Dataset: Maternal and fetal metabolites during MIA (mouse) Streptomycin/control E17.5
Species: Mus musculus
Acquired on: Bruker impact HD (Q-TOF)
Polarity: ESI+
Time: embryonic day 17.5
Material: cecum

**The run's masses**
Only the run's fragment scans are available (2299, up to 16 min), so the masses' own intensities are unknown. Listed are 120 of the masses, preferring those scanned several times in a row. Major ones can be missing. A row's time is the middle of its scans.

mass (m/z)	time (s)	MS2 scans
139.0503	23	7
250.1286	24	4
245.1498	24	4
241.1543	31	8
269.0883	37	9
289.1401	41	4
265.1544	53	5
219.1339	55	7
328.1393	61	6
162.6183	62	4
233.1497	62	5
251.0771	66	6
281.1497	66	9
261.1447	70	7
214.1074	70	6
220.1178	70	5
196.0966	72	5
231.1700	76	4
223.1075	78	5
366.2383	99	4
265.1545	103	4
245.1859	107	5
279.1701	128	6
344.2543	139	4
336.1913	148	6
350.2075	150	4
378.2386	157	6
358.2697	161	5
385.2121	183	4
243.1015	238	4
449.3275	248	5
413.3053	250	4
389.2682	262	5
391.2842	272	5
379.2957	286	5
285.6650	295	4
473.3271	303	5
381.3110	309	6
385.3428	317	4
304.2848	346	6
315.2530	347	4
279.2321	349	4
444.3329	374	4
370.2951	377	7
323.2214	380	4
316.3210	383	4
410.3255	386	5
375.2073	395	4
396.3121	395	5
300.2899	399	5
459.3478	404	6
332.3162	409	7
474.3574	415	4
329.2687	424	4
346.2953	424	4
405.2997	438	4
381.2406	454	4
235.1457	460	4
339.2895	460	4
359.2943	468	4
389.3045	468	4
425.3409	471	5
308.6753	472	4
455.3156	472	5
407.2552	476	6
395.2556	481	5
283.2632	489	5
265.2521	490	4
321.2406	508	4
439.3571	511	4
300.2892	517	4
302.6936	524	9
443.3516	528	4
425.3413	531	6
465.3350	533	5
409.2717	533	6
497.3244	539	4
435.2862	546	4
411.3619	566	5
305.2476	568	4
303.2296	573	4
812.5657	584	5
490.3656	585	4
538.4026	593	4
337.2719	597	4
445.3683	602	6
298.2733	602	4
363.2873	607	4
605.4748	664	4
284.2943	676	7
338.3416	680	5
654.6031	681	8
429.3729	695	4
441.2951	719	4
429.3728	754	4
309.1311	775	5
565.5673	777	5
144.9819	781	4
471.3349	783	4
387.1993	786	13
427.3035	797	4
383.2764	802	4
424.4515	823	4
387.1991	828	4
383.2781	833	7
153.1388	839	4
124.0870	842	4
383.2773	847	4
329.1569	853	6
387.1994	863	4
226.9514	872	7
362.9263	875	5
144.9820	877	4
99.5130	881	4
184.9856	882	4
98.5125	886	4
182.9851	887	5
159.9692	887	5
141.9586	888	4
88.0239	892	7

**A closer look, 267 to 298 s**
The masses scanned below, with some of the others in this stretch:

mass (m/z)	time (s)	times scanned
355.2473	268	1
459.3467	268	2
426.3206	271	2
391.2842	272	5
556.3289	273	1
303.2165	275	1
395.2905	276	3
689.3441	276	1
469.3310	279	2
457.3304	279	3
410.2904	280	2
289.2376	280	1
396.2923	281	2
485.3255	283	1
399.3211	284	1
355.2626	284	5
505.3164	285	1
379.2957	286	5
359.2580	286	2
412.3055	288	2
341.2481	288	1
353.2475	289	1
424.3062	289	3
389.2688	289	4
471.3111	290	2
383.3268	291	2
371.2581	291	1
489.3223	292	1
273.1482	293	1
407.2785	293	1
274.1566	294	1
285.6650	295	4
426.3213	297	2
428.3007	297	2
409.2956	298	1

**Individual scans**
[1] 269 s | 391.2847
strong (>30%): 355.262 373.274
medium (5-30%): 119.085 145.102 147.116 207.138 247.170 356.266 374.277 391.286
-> C24H40O5, [M+H-H2O]+: cholic acid or an isomer (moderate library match). CC(CCC(=O)O)C1CCC2C3C(O)CC4CC(O)CCC4(C)C3CC(O)C12C. Class: Lipids and lipid-like molecules > Steroids and steroid derivatives.
Peaks:
- 119.085 = C9H11+
- 145.102 = C11H13+
- 147.116 = C11H15+
- 207.138 = C13H19O2+ (C11H20O2 lost)
- 247.170 = C16H23O2+ (C8H16O2 lost)
- 355.262 = C24H35O2+ (2 H2O lost)
- 373.274 = C24H37O3+ (H2O lost)
- 391.286 = C24H39O4+ (precursor)

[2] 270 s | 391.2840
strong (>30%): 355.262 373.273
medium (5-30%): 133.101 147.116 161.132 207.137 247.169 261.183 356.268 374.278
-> Tentative: cholic acid (C24H40O5, [M+H-H2O]+), CC(CCC(=O)O)C1CCC2C3C(O)CC4CC(O)CCC4(C)C3CC(O)C12C, or a close isomer.
Peaks:
- 133.101 = C10H13+
- 147.116 = C11H15+
- 161.132 = C12H17+
- 207.137 = C13H19O2+ (C11H20O2 lost)
- 247.169 = C16H23O2+ (C8H16O2 lost)
- 261.183 = C17H25O2+ (C7H14O2 lost)
- 355.262 = C24H35O2+ (2 H2O lost)
- 373.273 = C24H37O3+ (H2O lost)

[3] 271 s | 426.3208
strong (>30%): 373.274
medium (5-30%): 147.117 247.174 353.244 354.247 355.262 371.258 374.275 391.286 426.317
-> Appears at about the same time as scan 1, and the two masses fit one molecule, C24H40O5, as [M+H-H2O]+ there and [M+NH4]+ here. [M+NH4]+ of C24H40O5; probably cholic acid, CC(CCC(=O)O)C1CCC2C3C(O)CC4CC(O)CCC4(C)C3CC(O)C12C or a near isomer. (p = 0.79). Likely class: Steroids and steroid derivatives.
Candidates for C24H40O5 [M+NH4]+, with the chance of each:
- cholic acid, CC(CCC(=O)O)C1CCC2C3C(O)CC4CC(O)CCC4(C)C3CC(O)C12C (0.12)
- 3alpha,11beta,12beta-Trihydroxy-5beta-cholan-24-oic Acid, CC(CCC(=O)O)C1CCC2C3CCC4CC(O)CCC4(C)C3C(O)C(O)C12C (0.05)
- 1,3,12-Trihydroxycholan-24-oic acid, CC(CCC(=O)O)C1CCC2C3CCC4CC(O)CC(O)C4(C)C3CC(O)C12C (0.05)
- 3a,4b,12a-Trihydroxy-5b-cholanoic acid, CC(CCC(=O)O)C1CCC2C3CCC4C(O)C(O)CCC4(C)C3CC(O)C12C (0.04)
- avicholic acid, CC(CCC(=O)O)C1C(O)CC2C3C(O)CC4CC(O)CCC4(C)C3CCC21C (0.04)
- none of these (0.70)
Peaks:
- 147.117 = C11H15+
- 355.262 = C24H35O2+
- 373.274 = C24H37O3+ (2 H2O + NH3 lost)
- 391.286 = C24H39O4+ (H2O + NH3 lost)
- 426.317 = C24H44NO5+ (precursor)

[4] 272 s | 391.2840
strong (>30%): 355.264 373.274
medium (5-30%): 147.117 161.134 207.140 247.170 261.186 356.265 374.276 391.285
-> Comes out with scan 3, and the two masses fit one molecule, C24H40O5, as [M+NH4]+ there and [M+H-H2O]+ here. That would make the ion C24H39O4+.
Candidates, with the chance of each:
- 3beta-Hydroxy-11-oxo-5beta-cholan-24-oic Acid, CC(CCC(=O)O)C1CCC2C3CCC4CC(O)CCC4(C)C3C(=O)CC12C as [M+H]+ (0.06)
- cholic acid, CC(CCC(=O)O)C1CCC2C3C(O)CC4CC(O)CCC4(C)C3CC(O)C12C as [M+H-H2O]+ (0.04)
- 3a,7k-chenodeoxy-cholic-acid, CC(CCC(=O)O)C1CCC2C3C(=O)CC4CC(O)CCC4(C)C3CCC12C as [M+H]+ (0.04)
- none of these (0.86)
Peaks:
- 147.117 = C11H15+
- 247.170 = C16H23O2+ (C8H16O2 lost)
- 261.186 = C17H25O2+ (C7H14O2 lost)
- 355.264 = C24H35O2+ (2 H2O lost)
- 373.274 = C24H37O3+ (H2O lost)
- 391.285 = C24H39O4+ (precursor)

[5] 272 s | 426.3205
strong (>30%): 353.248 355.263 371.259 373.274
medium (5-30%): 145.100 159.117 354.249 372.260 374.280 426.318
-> Comes out with scan 1, and together they fit one molecule, C24H40O5, as [M+H-H2O]+ there and [M+NH4]+ here. [M+NH4]+ of C24H40O5; probably cholic acid, CC(CCC(=O)O)C1CCC2C3C(O)CC4CC(O)CCC4(C)C3CC(O)C12C or a near isomer. Much of the strong signal is not assigned to this ion.

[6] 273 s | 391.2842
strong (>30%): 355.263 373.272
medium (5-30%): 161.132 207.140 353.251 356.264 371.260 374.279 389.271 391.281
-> Appears at about the same time as scan 3, and the two masses fit one molecule, C24H40O5, as [M+NH4]+ there and [M+H-H2O]+ here. The ion is then C24H39O4+.
Candidates, with the chance of each:
- 3beta-Hydroxy-11-oxo-5beta-cholan-24-oic Acid, CC(CCC(=O)O)C1CCC2C3CCC4CC(O)CCC4(C)C3C(=O)CC12C as [M+H]+ (0.06)
- cholic acid, CC(CCC(=O)O)C1CCC2C3C(O)CC4CC(O)CCC4(C)C3CC(O)C12C as [M+H-H2O]+ (0.04)
- 3a,7k-chenodeoxy-cholic-acid, CC(CCC(=O)O)C1CCC2C3C(=O)CC4CC(O)CCC4(C)C3CCC12C as [M+H]+ (0.04)
- none of these (0.86)
Peaks:
- 161.132 = C12H17+
- 355.263 = C24H35O2+ (2 H2O lost)
- 373.272 = C24H37O3+ (H2O lost)
- 391.281 = C24H39O4+ (precursor)

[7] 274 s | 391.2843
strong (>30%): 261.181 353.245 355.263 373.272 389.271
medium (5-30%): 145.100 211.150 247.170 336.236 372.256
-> Elutes with scan 3, and together they fit one molecule, C24H40O5, as [M+NH4]+ there and [M+H-H2O]+ here. So this ion is probably C24H39O4+.

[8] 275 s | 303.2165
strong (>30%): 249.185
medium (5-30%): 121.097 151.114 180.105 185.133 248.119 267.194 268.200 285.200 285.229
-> Ion formula C16H31O5+; adduct and structure open. Much of the strong signal is not assigned to this ion.

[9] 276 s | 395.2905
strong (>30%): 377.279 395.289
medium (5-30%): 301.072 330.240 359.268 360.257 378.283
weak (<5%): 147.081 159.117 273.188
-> Likely formula C22H38N2O4 ([M+H]+, ion C22H39N2O4+). A better scan would help confirm this. (p = 0.70).
Peaks:
- 147.081 = C10H11O+
- 159.117 = C12H15+
- 330.240 = C21H32NO2+
- 359.268 = C22H35N2O2+ (2 H2O lost)
- 377.279 = C22H37N2O3+ (H2O lost)
- 395.289 = C22H39N2O4+ (precursor)

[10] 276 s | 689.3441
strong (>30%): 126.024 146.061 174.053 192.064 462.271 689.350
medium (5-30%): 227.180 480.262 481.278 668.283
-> Unassigned.

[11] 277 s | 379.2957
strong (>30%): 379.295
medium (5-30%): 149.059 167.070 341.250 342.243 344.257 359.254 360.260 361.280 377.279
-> Best ion formula, uncertain: C22H39N2O3+. A better scan would help confirm this.

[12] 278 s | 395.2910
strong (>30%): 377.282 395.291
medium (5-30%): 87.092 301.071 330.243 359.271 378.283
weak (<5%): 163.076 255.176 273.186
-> Likely formula C22H38N2O4 ([M+H]+, ion C22H39N2O4+). A better scan would help confirm this. (p = 0.70).
Peaks:
- 87.092 = C4H11N2+
- 163.076 = C10H11O2+
- 330.243 = C21H32NO2+
- 359.271 = C22H35N2O2+ (2 H2O lost)
- 377.282 = C22H37N2O3+ (H2O lost)
- 395.291 = C22H39N2O4+ (precursor)

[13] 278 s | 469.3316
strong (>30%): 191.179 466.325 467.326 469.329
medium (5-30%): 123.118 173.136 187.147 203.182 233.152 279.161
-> Best ion formula, uncertain: C30H45O4+.

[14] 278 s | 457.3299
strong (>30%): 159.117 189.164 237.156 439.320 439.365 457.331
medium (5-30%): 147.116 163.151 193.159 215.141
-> Ion formula C29H45O4+; adduct and structure open. A better scan would help confirm this. (p = 0.96).
Candidates for C29H44O4 [M+H]+, with the chance of each:
- CC1(CO)CCC2(O)C(=O)CC3(C)C(=CCC4C5(C)CCC(=O)C(C)(C)C5CCC43C)C2C1 (0.07)
- 30-Norhederagenin, C=C1CCC2(C(=O)O)CCC3(C)C(=CCC4C5(C)CCC(O)C(C)(CO)C5CCC43C)C2C1 (0.04)
- none of these (0.89)
Peaks:
- 147.116 = C11H15+
- 159.117 = C12H15+
- 189.164 = C14H21+
- 193.159 = C13H21O+
- 439.320 = C29H43O3+ (H2O lost)
- 457.331 = C29H45O4+ (precursor)

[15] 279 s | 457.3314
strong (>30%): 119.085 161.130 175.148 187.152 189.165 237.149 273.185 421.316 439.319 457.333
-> Ion formula C29H45O4+; adduct and structure open. (p = 0.97).
Peaks:
- 119.085 = C9H11+
- 175.148 = C13H19+
- 189.165 = C14H21+
- 237.149 = C14H21O3+
- 273.185 = C18H25O2+ (C11H20O2 lost)
- 439.319 = C29H43O3+ (H2O lost)
- 457.333 = C29H45O4+ (precursor)

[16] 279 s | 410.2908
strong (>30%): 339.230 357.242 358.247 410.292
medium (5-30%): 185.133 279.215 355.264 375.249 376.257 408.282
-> Ion formula C23H40NO5+; adduct and structure open. (p = 0.99). Likely class: Steroids and steroid derivatives.
Peaks:
- 185.133 = C14H17+
- 279.215 = C14H31O5+ (C9H9N lost)
- 339.230 = C23H31O2+
- 357.242 = C23H33O3+ (2 H2O + NH3 lost)
- 410.292 = C23H40NO5+ (precursor)

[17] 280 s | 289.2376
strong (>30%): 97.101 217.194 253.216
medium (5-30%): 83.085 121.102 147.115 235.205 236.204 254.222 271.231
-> Ion formula C16H33O4+; adduct and structure open. (p = 0.97).
Peaks:
- 83.085 = C6H11+
- 97.101 = C7H13+ (C9H20O4 lost)
- 121.102 = C9H13+
- 217.194 = C16H25+
- 235.205 = C16H27O+ (3 H2O lost)
- 253.216 = C16H29O2+ (2 H2O lost)

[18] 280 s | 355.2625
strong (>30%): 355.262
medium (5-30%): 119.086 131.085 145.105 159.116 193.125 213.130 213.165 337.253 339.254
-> Best ion formula, uncertain: C24H35O2+.

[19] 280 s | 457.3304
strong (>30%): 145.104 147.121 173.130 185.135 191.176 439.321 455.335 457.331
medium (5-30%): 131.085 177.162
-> Ion formula C29H45O4+; adduct and structure open. Much of the strong signal is not assigned to this ion.

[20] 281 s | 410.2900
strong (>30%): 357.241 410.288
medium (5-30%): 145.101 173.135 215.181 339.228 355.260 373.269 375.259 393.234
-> Ion formula C23H40NO5+; adduct and structure open. (p = 0.98). Likely class: Steroids and steroid derivatives.
Candidates for C23H36O5 [M+NH4]+, with the chance of each:
- CC(CCC(=O)O)C1CCC2C3C(O)CC4CC(O)CCC4(C)C3CC3OC312 (0.07)
- CC12CCC(=O)CC1CC(O)C1C2CC(O)C2(C)C(CCCC(=O)O)CCC12 (0.05)
- none of these (0.88)
Peaks:
- 145.101 = C11H13+
- 215.181 = C16H23+ (C7H17NO5 lost)
- 357.241 = C23H33O3+ (2 H2O + NH3 lost)
- 410.288 = C23H40NO5+ (precursor)

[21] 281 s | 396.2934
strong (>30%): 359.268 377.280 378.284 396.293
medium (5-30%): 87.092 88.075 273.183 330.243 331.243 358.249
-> Tentative formulas, best first: C19H42NO7+ 0.38. Low-mass fragments fit 88.075 C4H10NO+, 87.092 C4H11N2+.

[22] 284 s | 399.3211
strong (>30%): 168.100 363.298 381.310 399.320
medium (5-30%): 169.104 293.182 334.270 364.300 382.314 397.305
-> Ion formula C22H43N2O4+; adduct and structure open. A better scan would help confirm this.

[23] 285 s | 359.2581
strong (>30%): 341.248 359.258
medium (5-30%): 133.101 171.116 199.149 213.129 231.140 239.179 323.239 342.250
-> Ion formula C23H35O3+; adduct and structure open. (p = 1.00).
Peaks:
- 133.101 = C10H13+
- 171.116 = C13H15+ (C10H20O3 lost)
- 199.149 = C15H19+ (C8H16O3 lost)
- 213.129 = C15H17O+ (C8H18O2 lost)
- 239.179 = C18H23+ (C5H12O3 lost)
- 323.239 = C23H31O+ (2 H2O lost)
- 341.248 = C23H33O2+ (H2O lost)
- 359.258 = C23H35O3+ (precursor)

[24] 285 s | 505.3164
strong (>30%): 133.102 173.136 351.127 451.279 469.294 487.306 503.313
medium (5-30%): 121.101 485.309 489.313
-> Best ion formula, uncertain: C29H45O7+.

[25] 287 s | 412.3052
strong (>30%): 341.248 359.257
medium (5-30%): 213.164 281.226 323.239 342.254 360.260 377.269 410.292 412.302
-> Tentatively Norcholic acid, CC(CC(=O)O)C1CCC2C3C(O)CC4CC(O)CCC4(C)C3CC(O)C12C (C23H38O5, [M+NH4]+). (p = 0.59).
Candidates for C23H38O5 [M+NH4]+, with the chance of each:
- Norcholic acid, CC(CC(=O)O)C1CCC2C3C(O)CC4CC(O)CCC4(C)C3CC(O)C12C (0.59)
- Noravicholic acid, CC(CC(=O)O)C1C(O)CC2C3C(O)CC4CC(O)CCC4(C)C3CCC21C (0.08)
- CC(CCC(=O)O)C1CCC2C1C(O)CC1C2C(O)CC2CC(O)CCC21C (0.05)
- CC12CCC(O)CC1CC(O)C1C2CC(O)C2(C)C(CCCC(=O)O)CCC12 (0.03)
- CC(CCC(=O)O)C1CCC2C3C(O)CC4CC(O)CCC4C3CC(O)C12C (0.03)
- none of these (0.22)
Peaks:
- 213.164 = C16H21+
- 281.226 = C21H29+
- 323.239 = C23H31O+
- 341.248 = C23H33O2+
- 359.257 = C23H35O3+ (2 H2O + NH3 lost)
- 377.269 = C23H37O4+ (H2O + NH3 lost)
- 412.302 = C23H42NO5+ (precursor)

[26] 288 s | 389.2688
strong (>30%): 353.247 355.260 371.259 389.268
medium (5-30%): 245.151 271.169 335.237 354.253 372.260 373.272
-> Tentatively 7-Ketodeoxycholic acid, CC(CCC(=O)O)C1CCC2C3C(=O)CC4CC(O)CCC4(C)C3CC(O)C12C (C24H38O5, [M+H-H2O]+). (p = 0.69). Likely class: Steroids and steroid derivatives.
Candidates, with the chance of each:
- 7-Ketodeoxycholic acid, CC(CCC(=O)O)C1CCC2C3C(=O)CC4CC(O)CCC4(C)C3CC(O)C12C as [M+H-H2O]+ (0.69)
- CC(CCC(=O)O)C1CCC2C3=CCC4CC(O)CCC4(C)C3=CC(O)C21C as [M+H]+ (0.04)
- none of these (0.27)
Peaks:
- 271.169 = C18H23O2+ (C6H14O2 lost)
- 335.237 = C24H31O+ (3 H2O lost)
- 353.247 = C24H33O2+ (2 H2O lost)
- 371.259 = C24H35O3+ (H2O lost)
- 389.268 = C24H37O4+ (precursor)

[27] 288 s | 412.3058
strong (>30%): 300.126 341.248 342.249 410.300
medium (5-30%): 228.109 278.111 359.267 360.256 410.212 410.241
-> Best ion formula, uncertain: C23H42NO5+. Much of the strong signal is not assigned to this ion.

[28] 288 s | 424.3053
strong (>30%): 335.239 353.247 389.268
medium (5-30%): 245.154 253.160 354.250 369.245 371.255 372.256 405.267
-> Elutes with scan 26, and the two masses fit one molecule, C24H38O5, as [M+H-H2O]+ there and [M+NH4]+ here. The ion is then C24H42NO5+.
Peaks:
- 335.239 = C24H31O+
- 353.247 = C24H33O2+
- 371.255 = C24H35O3+ (2 H2O + NH3 lost)
- 372.256 = C23H34NO3+
- 389.268 = C24H37O4+ (H2O + NH3 lost)

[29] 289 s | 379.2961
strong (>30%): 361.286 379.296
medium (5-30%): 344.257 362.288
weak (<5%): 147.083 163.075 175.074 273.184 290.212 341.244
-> Likely formula C22H38N2O3 ([M+H]+, ion C22H39N2O3+). (p = 0.79).
Peaks:
- 163.075 = C10H11O2+
- 290.212 = C18H28NO2+ (C4H11NO lost)
- 344.257 = C22H34NO2+ (H2O + NH3 lost)
- 361.286 = C22H37N2O2+ (H2O lost)
- 379.296 = C22H39N2O3+ (precursor)

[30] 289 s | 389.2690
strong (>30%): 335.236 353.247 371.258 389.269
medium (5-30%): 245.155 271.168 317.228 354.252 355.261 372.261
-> Ion formula C24H37O4+; adduct and structure open. (p = 1.00).
Peaks:
- 245.155 = C16H21O2+ (C8H16O2 lost)
- 271.168 = C18H23O2+ (C6H14O2 lost)
- 317.228 = C24H29+
- 335.236 = C24H31O+ (3 H2O lost)
- 353.247 = C24H33O2+ (2 H2O lost)
- 371.258 = C24H35O3+ (H2O lost)
- 389.269 = C24H37O4+ (precursor)

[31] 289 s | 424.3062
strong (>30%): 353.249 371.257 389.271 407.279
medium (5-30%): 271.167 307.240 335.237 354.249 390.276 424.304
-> Comes out with scan 26, and together they fit one molecule, C24H38O5, as [M+H-H2O]+ there and [M+NH4]+ here. The ion is then C24H42NO5+.
Peaks:
- 307.240 = C23H31+
- 335.237 = C24H31O+
- 353.249 = C24H33O2+
- 371.257 = C24H35O3+ (2 H2O + NH3 lost)
- 389.271 = C24H37O4+ (H2O + NH3 lost)
- 407.279 = C24H39O5+ (NH3 lost)
- 424.304 = C24H42NO5+ (precursor)

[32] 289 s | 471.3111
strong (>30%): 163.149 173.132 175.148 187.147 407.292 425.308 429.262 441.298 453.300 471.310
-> Best ion formula, uncertain: C29H43O5+. A better scan would help confirm this. (p = 0.79).
Peaks:
- 163.149 = C12H19+
- 173.132 = C13H17+
- 175.148 = C13H19+
- 187.147 = C14H19+
- 407.292 = C28H39O2+ (CH2O2 + H2O lost)
- 425.308 = C28H41O3+ (CH2O2 lost)
- 429.262 = C26H37O5+ (C3H6 lost)
- 441.298 = C28H41O4+ (CH2O lost)
- 453.300 = C29H41O4+ (H2O lost)
- 471.310 = C29H43O5+ (precursor)

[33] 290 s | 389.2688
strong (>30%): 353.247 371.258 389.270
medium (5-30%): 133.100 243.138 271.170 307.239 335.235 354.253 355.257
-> Ion formula C24H37O4+; adduct and structure open. (p = 1.00). Likely class: Steroids and steroid derivatives.
Peaks:
- 133.100 = C10H13+
- 243.138 = C16H19O2+ (C8H18O2 lost)
- 271.170 = C18H23O2+ (C6H14O2 lost)
- 335.235 = C24H31O+ (3 H2O lost)
- 353.247 = C24H33O2+ (2 H2O lost)
- 371.258 = C24H35O3+ (H2O lost)
- 389.270 = C24H37O4+ (precursor)

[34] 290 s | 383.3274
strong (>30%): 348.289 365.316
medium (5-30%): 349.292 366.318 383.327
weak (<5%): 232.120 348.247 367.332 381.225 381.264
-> Likely formula C22H42N2O3 ([M+H]+, ion C22H43N2O3+). (p = 0.95).
Peaks:
- 348.289 = C22H38NO2+ (H2O + NH3 lost)
- 365.316 = C22H41N2O2+ (H2O lost)
- 383.327 = C22H43N2O3+ (precursor)

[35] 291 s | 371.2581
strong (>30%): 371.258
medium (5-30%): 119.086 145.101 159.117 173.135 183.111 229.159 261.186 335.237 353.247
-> Comes out with scan 26, and together they fit one molecule, C24H38O5, as [M+H-H2O]+ there and [M+H-2H2O]+ here. So this ion is probably C24H35O3+.
Peaks:
- 119.086 = C9H11+
- 145.101 = C11H13+
- 159.117 = C12H15+
- 229.159 = C16H21O+ (C8H14O2 lost)
- 261.186 = C17H25O2+ (C7H10O lost)
- 335.237 = C24H31O+ (2 H2O lost)
- 353.247 = C24H33O2+ (H2O lost)
- 371.258 = C24H35O3+ (precursor)

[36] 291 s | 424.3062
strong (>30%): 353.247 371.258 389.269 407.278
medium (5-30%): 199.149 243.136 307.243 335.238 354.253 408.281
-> Appears at about the same time as scan 26, and together they fit one molecule, C24H38O5, as [M+H-H2O]+ there and [M+NH4]+ here. Without that clue: [M+NH4]+ of C24H38O5, probably 3-alpha-7-beta-12-keto, CC(CCC(=O)O)C1CCC2C3C(O)CC4CC(O)CCC4(C)C3CC(=O)C12C. (p = 0.77). Likely class: Steroids and steroid derivatives.
Candidates for C24H38O5 [M+NH4]+, with the chance of each:
- 3-alpha-7-beta-12-keto, CC(CCC(=O)O)C1CCC2C3C(O)CC4CC(O)CCC4(C)C3CC(=O)C12C (0.77)
- none of these (0.23)
Peaks:
- 199.149 = C15H19+
- 307.243 = C23H31+
- 335.238 = C24H31O+
- 353.247 = C24H33O2+
- 371.258 = C24H35O3+ (2 H2O + NH3 lost)
- 389.269 = C24H37O4+ (H2O + NH3 lost)
- 407.278 = C24H39O5+ (NH3 lost)

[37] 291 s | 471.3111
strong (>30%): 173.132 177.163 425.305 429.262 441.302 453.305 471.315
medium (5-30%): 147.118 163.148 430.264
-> Best ion formula, uncertain: C29H43O5+. (p = 0.81).
Peaks:
- 147.118 = C11H15+
- 163.148 = C12H19+
- 173.132 = C13H17+
- 177.163 = C13H21+
- 425.305 = C28H41O3+ (CH2O2 lost)
- 429.262 = C26H37O5+ (C3H6 lost)
- 441.302 = C28H41O4+ (CH2O lost)
- 471.315 = C29H43O5+ (precursor)

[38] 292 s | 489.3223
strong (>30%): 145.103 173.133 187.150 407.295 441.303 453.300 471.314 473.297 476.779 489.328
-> Precursor loses H2O to 471.314, 2 H2O to 453.300. Low-mass fragments fit 173.133 C13H17+.

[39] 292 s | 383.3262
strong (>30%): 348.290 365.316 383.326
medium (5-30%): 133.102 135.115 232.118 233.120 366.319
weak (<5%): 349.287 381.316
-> Likely formula C22H42N2O3 ([M+H]+, ion C22H43N2O3+). (p = 0.91).
Peaks:
- 133.102 = C10H13+
- 348.290 = C22H38NO2+ (H2O + NH3 lost)
- 349.287 = C21H37N2O2+
- 365.316 = C22H41N2O2+ (H2O lost)
- 383.326 = C22H43N2O3+ (precursor)

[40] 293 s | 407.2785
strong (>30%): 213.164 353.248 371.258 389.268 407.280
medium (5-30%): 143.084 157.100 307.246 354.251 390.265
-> Elutes with scan 36, and together they fit one molecule, C24H38O5, as [M+NH4]+ there and [M+H]+ here. [M+H]+ of C24H38O5; probably 3-alpha-7-beta-12-keto, CC(CCC(=O)O)C1CCC2C3C(O)CC4CC(O)CCC4(C)C3CC(=O)C12C or a near isomer. (p = 0.76). Likely class: Steroids and steroid derivatives.
Candidates for C24H38O5 [M+H]+, with the chance of each:
- 3-alpha-7-beta-12-keto, CC(CCC(=O)O)C1CCC2C3C(O)CC4CC(O)CCC4(C)C3CC(=O)C12C (0.12)
- CC(CCC(=O)O)C1CCC2C3C(=O)CC4CC(O)CCC4(C)C3C(O)CC12C (0.09)
- 3alpha,12beta-Dihydroxy-11-oxo-5beta-cholan-24-oic Acid, CC(CCC(=O)O)C1CCC2C3CCC4CC(O)CCC4(C)C3C(=O)C(O)C12C (0.08)
- CC(CCC(=O)O)C1CC(=O)C2C3CCC4CC(O)CCC4(C)C3CC(O)C12C (0.03)
- none of these (0.68)
Peaks:
- 143.084 = C11H11+
- 157.100 = C12H13+
- 213.164 = C16H21+ (C8H18O5 lost)
- 307.246 = C16H35O5+ (C8H4 lost)
- 353.248 = C24H33O2+ (3 H2O lost)
- 371.258 = C24H35O3+ (2 H2O lost)
- 389.268 = C24H37O4+ (H2O lost)
- 407.280 = C24H39O5+ (precursor)

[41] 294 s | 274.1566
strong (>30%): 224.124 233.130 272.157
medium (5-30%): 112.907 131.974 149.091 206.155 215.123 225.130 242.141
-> No annotation.

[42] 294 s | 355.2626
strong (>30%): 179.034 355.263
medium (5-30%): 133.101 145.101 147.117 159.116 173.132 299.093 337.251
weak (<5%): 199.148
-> Ion formula C24H35O2+; adduct and structure open. Possibly formed in the source. (p = 0.94).
Peaks:
- 133.101 = C10H13+
- 145.101 = C11H13+
- 147.117 = C11H15+
- 159.116 = C12H15+ (C12H20O2 lost)
- 173.132 = C13H17+ (C11H18O2 lost)
- 199.148 = C15H19+ (C9H16O2 lost)
- 337.251 = C24H33O+ (H2O lost)
- 355.263 = C24H35O2+ (precursor)

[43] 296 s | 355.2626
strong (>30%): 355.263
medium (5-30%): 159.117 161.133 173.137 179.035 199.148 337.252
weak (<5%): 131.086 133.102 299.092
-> Ion formula C24H35O2+; adduct and structure open. Possibly formed in the source. (p = 1.00).
Peaks:
- 131.086 = C10H11+
- 133.102 = C10H13+
- 159.117 = C12H15+ (C12H20O2 lost)
- 161.133 = C12H17+ (C12H18O2 lost)
- 199.148 = C15H19+ (C9H16O2 lost)
- 337.252 = C24H33O+ (H2O lost)
- 355.263 = C24H35O2+ (precursor)

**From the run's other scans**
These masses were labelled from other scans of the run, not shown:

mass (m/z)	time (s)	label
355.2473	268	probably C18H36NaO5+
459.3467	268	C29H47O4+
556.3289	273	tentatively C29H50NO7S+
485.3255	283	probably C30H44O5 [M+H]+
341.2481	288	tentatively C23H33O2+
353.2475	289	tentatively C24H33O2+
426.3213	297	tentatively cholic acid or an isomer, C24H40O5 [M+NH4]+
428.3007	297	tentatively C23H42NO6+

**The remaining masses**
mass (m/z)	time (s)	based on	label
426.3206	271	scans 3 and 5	likely cholic acid or an isomer, C24H40O5 [M+NH4]+
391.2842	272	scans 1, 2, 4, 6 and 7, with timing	probably [M+H-H2O]+ of the molecule that gives 426.3206 (likely cholic acid or an isomer)
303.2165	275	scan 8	probably C16H31O5+ (the spectrum may be mixed)
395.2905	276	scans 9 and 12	probably C22H38N2O4 [M+H]+
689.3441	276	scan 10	not assigned
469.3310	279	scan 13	tentatively C30H45O4+
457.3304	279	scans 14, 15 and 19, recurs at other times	probably C29H45O4+ (perhaps background, or a peak's tail)
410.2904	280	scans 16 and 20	C23H40NO5+
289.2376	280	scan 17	C16H33O4+
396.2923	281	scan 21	not assigned
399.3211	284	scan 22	probably C22H43N2O4+
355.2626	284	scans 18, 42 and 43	tentatively C24H35O2+
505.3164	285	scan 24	tentatively C29H45O7+
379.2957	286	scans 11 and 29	probably C22H38N2O3 [M+H]+
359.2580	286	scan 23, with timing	probably [M+H-2H2O]+ of the molecule that gives 412.3055 (tentatively Norcholic acid)
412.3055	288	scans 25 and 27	tentatively Norcholic acid, C23H38O5 [M+NH4]+
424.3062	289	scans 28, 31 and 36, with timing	probably [M+NH4]+ of the molecule that gives 407.2785 (likely 3-alpha-7-beta-12-keto or an isomer)
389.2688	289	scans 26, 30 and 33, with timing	tentatively 7-Ketodeoxycholic acid, C24H38O5 [M+H-H2O]+, though it may just be [M+H-H2O]+ of the molecule that gives 407.2785 (likely 3-alpha-7-beta-12-keto or an isomer)
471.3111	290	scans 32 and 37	tentatively C29H43O5+
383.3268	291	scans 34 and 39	probably C22H42N2O3 [M+H]+
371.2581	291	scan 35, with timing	probably [M+H-2H2O]+ of the molecule that gives 407.2785 (likely 3-alpha-7-beta-12-keto or an isomer)
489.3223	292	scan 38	not assigned
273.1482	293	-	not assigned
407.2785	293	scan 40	likely 3-alpha-7-beta-12-keto or an isomer, C24H38O5 [M+H]+
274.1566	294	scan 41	not assigned
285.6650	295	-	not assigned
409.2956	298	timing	probably [M+H]+ of the molecule that gives 426.3213 (tentatively cholic acid or an isomer)

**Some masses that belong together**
- At 271 s, 2 masses probably come from one molecule, likely cholic acid or an isomer (C24H40O5): 426.3206 [M+NH4]+ and 391.2842 [M+H-H2O]+.
- At 288 s, 2 masses probably come from one molecule, tentatively Norcholic acid (C23H38O5): 412.3055 [M+NH4]+ and 359.2580 [M+H-2H2O]+.
- At 293 s, 3 masses probably come from one molecule, likely 3-alpha-7-beta-12-keto or an isomer (C24H38O5): 407.2785 [M+H]+, 424.3062 [M+NH4]+ and 371.2581 [M+H-2H2O]+.
- At 297 s, 2 masses probably come from one molecule, tentatively cholic acid or an isomer (C24H40O5): 426.3213 [M+NH4]+ and 409.2956 [M+H]+.